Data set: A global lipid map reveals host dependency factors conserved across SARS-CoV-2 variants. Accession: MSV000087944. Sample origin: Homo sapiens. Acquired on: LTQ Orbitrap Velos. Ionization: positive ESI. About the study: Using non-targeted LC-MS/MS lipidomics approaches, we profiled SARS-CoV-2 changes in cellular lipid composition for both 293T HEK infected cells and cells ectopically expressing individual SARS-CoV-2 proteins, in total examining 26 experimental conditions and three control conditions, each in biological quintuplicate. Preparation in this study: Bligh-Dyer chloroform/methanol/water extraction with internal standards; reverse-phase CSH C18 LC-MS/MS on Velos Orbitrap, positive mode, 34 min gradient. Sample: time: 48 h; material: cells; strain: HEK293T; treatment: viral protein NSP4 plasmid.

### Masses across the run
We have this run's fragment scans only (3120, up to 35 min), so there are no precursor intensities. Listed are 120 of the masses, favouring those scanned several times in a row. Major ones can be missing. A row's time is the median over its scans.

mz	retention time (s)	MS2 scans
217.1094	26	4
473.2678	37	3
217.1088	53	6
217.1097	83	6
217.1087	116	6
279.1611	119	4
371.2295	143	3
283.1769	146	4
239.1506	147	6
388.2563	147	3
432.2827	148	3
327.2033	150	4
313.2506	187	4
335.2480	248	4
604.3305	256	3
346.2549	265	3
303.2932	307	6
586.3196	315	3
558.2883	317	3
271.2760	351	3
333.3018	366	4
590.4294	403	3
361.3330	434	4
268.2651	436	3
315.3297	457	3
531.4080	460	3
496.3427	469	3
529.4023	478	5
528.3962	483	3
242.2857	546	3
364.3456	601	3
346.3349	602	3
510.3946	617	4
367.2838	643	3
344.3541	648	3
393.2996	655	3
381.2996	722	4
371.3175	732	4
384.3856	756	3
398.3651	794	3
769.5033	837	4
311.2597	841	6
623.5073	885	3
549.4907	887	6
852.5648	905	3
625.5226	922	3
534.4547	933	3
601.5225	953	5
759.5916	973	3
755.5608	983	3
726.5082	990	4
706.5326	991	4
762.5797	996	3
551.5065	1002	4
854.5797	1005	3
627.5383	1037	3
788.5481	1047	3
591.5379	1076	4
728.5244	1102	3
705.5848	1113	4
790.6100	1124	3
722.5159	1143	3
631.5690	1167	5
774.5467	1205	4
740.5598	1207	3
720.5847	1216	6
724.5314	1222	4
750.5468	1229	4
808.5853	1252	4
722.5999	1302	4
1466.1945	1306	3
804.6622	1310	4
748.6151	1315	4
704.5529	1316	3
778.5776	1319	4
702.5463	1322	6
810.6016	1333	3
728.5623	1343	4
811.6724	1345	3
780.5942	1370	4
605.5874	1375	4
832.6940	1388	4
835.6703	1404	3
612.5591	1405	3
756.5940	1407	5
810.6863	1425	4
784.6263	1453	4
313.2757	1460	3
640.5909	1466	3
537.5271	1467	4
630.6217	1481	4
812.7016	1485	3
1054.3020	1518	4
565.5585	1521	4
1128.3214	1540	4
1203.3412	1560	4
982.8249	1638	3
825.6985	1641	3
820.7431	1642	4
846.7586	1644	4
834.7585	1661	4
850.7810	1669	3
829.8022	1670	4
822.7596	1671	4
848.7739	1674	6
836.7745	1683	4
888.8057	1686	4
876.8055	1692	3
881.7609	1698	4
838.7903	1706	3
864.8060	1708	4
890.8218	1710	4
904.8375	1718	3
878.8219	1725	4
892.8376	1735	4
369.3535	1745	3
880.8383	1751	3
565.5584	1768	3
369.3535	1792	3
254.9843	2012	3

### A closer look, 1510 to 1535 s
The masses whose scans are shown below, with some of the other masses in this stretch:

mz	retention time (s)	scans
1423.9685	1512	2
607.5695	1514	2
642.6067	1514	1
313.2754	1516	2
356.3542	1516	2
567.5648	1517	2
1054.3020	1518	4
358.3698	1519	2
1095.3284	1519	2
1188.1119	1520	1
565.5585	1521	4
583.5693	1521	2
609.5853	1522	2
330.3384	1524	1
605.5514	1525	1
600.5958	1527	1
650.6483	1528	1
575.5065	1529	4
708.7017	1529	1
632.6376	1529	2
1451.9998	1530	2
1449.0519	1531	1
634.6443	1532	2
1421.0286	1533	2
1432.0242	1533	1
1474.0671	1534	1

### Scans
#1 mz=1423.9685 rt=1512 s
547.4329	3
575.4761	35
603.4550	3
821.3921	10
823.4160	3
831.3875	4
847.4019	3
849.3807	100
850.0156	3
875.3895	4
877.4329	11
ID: Best ion formula, uncertain: C77H142NaO17P2+. A better scan would help confirm this. Some main peaks are unassigned, so the spectrum may be mixed.

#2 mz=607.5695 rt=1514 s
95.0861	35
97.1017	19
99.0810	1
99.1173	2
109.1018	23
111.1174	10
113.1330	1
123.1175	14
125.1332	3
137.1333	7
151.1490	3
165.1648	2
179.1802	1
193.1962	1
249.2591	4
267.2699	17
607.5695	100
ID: Ion formula C39H75O4+; adduct and structure open. Likely class: Glycerolipids.
Fragment ions:
  95.0861 = C7H11+
  97.1017 = C7H13+
  99.1173 = C7H15+
  109.1018 = C8H13+
  111.1174 = C8H15+
  123.1175 = C9H15+
  125.1332 = C9H17+
  137.1333 = C10H17+
  151.1490 = C11H19+
  165.1648 = C12H21+
  249.2591 = C18H33+
  267.2699 = C18H35O+
  607.5695 = precursor

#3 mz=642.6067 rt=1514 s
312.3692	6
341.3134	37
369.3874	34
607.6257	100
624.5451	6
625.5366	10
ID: Best ion formula, uncertain: C39H80NO5+. Some main peaks are unassigned, so the spectrum may be mixed.

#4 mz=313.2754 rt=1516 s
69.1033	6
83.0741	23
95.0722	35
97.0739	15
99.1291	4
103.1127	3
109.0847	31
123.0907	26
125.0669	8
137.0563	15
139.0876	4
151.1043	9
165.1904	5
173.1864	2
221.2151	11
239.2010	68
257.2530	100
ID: Best ion formula, uncertain: C19H37O3+. Some main peaks are unassigned, so the spectrum may be mixed.

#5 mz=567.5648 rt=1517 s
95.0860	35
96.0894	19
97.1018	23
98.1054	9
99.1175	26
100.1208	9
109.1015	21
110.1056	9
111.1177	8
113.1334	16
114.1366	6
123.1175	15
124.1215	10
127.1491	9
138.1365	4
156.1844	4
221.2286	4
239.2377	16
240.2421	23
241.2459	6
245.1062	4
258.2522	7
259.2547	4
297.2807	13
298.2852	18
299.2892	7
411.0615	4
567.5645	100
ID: Candidate ion formulas, none certain: C39H71N2+, score 0.26. Fragments with one fitting formula: 127.1491 C9H19+, 123.1175 C9H15+, 113.1334 C8H17+, 111.1177 C8H15+, 109.1015 C8H13+, 99.1175 C7H15+, 97.1018 C7H13+, 95.0860 C7H11+.

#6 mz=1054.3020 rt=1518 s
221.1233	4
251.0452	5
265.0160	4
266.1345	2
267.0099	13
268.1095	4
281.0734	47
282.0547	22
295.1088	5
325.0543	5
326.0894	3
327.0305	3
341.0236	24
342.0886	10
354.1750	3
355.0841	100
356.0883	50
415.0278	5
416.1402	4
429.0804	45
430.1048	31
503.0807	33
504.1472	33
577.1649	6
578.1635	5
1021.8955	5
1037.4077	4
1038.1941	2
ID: Reads as siloxane background ion. A better scan would help confirm this.

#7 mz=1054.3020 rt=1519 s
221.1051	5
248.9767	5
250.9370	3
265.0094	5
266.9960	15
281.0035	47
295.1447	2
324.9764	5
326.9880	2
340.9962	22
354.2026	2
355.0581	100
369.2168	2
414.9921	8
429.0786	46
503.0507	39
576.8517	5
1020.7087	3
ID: Reads as siloxane background ion. A better scan would help confirm this.

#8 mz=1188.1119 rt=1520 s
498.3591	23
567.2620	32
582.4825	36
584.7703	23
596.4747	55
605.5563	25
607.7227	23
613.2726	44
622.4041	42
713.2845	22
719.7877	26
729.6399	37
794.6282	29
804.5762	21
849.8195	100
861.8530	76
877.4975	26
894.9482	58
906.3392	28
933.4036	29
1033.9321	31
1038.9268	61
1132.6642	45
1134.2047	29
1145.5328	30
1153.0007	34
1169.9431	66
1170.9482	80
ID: Best ion formula, uncertain: C74H148NaO8+. This ion alone may not settle the call. Some main peaks are unassigned, so the spectrum may be mixed.

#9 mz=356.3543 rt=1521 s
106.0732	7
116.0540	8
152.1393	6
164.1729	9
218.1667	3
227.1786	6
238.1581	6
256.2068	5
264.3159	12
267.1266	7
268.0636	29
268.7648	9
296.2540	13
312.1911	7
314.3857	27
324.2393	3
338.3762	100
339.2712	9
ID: Best ion formula, uncertain: C22H46NO2+. Some main peaks are unassigned, so the spectrum may be mixed.

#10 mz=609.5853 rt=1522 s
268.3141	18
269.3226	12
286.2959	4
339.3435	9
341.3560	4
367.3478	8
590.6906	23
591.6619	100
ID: Reads as inorganic or metal-containing ion.

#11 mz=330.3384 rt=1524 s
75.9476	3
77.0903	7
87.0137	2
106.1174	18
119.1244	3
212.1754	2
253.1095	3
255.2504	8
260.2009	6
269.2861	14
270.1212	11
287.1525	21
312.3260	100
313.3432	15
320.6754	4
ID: Best ion formula, uncertain: C20H44NO2+.

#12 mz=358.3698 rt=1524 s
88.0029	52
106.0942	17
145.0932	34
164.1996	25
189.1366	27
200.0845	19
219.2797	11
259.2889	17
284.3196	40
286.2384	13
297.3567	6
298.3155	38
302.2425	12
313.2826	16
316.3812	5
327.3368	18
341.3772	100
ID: Best ion formula, uncertain: C22H48NO2+.

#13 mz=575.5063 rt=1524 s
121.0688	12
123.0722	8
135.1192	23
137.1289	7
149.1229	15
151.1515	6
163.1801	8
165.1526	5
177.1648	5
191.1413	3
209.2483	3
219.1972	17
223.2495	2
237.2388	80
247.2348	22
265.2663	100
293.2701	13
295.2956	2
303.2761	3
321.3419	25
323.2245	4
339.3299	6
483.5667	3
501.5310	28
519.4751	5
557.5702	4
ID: Best ion formula, uncertain: C37H67O4+. A better scan would help confirm this. Some main peaks are unassigned, so the spectrum may be mixed.

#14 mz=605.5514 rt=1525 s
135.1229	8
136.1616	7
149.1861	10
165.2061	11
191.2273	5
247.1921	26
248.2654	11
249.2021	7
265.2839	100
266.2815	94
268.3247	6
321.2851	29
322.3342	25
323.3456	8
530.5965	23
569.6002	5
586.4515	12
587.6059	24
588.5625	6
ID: Best ion formula, uncertain: C37H74NaO4+. This ion alone may not settle the call.

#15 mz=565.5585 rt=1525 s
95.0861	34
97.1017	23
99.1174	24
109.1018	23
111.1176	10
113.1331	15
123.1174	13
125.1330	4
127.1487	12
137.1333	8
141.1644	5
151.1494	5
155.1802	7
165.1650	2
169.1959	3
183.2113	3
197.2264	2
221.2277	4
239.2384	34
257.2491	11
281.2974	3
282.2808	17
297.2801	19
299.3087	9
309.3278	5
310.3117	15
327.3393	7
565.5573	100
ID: Candidate ion formulas, none certain: C37H73O3+, score 0.74. The first would be C37H72O3 as [M+H]+. Under C37H73O3+: assigned ions: 297.2801 C19H37O2+, 257.2491 C16H33O2+, 239.2384 C16H31O+, 221.2277 C16H29+, 183.2113 C13H27+, 169.1959 C12H25+, 165.1650 C12H21+, 155.1802 C11H23+, 151.1494 C11H19+, 141.1644 C10H21+, 137.1333 C10H17+, 127.1487 C9H19+, 125.1330 C9H17+, 123.1174 C9H15+, 113.1331 C8H17+, 111.1176 C8H15+, 109.1018 C8H13+, 99.1174 C7H15+, 97.1017 C7H13+, 95.0861 C7H11+.

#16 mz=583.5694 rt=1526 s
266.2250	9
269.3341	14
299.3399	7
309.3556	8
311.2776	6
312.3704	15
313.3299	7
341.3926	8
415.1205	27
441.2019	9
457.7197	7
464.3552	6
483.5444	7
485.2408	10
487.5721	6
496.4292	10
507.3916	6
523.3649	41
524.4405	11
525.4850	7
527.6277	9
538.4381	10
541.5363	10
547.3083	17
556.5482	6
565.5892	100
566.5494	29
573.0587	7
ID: Ion formula C37H75O4+; adduct and structure open. A better scan would help confirm this. Some main peaks are unassigned, so the spectrum may be mixed.

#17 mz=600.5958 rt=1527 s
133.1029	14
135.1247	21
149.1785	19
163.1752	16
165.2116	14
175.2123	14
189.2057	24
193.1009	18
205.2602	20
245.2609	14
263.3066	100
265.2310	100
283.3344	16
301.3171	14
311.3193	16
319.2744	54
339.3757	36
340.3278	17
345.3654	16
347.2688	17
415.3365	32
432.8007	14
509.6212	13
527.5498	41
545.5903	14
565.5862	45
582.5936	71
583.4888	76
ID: Best ion formula, uncertain: C37H78NO4+. Some main peaks are unassigned, so the spectrum may be mixed.

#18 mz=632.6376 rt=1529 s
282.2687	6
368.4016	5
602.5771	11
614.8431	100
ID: Ion formula C42H82NO2+; adduct and structure open. A better scan would help confirm this. Some main peaks are unassigned, so the spectrum may be mixed.

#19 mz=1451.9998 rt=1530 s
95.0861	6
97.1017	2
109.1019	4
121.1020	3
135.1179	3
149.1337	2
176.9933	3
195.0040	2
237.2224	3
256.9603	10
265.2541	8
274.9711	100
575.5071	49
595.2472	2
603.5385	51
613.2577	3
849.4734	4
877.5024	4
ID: Ion C79H146NaO17P2+, likely [M+Na]+ of C79H146O17P2; structure open.
Fragment ions:
  95.0861 = C7H11+
  256.9603 = C3H8NaO8P2+
  265.2541 = C18H33O+
  274.9711 = C3H10NaO9P2+

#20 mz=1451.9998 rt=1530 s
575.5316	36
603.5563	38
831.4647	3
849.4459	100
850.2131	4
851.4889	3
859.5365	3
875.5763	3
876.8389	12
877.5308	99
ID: Best ion formula, uncertain: C79H146NaO17P2+. A better scan would help confirm this. Some main peaks are unassigned, so the spectrum may be mixed.

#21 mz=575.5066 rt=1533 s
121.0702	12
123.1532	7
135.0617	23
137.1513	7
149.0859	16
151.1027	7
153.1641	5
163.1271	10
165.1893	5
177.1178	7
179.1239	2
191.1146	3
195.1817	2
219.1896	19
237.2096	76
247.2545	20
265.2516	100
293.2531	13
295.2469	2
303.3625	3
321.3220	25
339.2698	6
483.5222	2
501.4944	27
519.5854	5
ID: Best ion formula, uncertain: C37H67O4+. A better scan would help confirm this. Some main peaks are unassigned, so the spectrum may be mixed.

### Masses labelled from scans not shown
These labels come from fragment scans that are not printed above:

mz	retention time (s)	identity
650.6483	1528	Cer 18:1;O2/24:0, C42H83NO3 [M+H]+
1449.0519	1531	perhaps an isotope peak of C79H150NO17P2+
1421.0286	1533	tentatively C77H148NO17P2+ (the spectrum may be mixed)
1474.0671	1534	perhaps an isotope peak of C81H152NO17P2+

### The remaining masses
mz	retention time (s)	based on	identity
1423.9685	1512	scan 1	tentatively C77H142NaO17P2+ (the spectrum may be mixed)
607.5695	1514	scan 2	C39H75O4+
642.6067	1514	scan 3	tentatively C39H80NO5+ (the spectrum may be mixed)
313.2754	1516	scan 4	tentatively C19H37O3+ (the spectrum may be mixed)
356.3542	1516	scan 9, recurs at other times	tentatively C22H46NO2+ (the spectrum may be mixed) (perhaps background, or a peak's tail)
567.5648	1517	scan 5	unassigned
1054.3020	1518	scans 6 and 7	probably a siloxane background ion
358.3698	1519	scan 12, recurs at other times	tentatively C22H48NO2+ (perhaps background, or a peak's tail)
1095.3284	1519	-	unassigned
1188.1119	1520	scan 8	tentatively C74H148NaO8+ (the spectrum may be mixed)
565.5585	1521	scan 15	unassigned
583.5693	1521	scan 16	probably C37H75O4+ (the spectrum may be mixed)
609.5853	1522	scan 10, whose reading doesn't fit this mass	unassigned
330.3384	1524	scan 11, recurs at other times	tentatively C20H44NO2+ (perhaps background, or a peak's tail)
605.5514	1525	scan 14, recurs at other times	tentatively C37H74NaO4+ (perhaps background, or a peak's tail)
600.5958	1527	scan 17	tentatively C37H78NO4+ (the spectrum may be mixed)
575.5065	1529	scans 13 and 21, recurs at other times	tentatively C37H67O4+ (the spectrum may be mixed) (perhaps background, or a peak's tail)
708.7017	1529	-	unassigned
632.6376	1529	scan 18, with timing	probably [M+H-H2O]+ of the molecule that gives 650.6483 (Cer 18:1;O2/24:0)
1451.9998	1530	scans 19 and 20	probably C79H146O17P2 [M+Na]+
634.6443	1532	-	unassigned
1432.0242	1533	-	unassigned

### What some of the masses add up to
- At 1528 s, 2 masses probably come from one molecule, Cer 18:1;O2/24:0 (C42H83NO3): 650.6483 [M+H]+ and 632.6376 [M+H-H2O]+.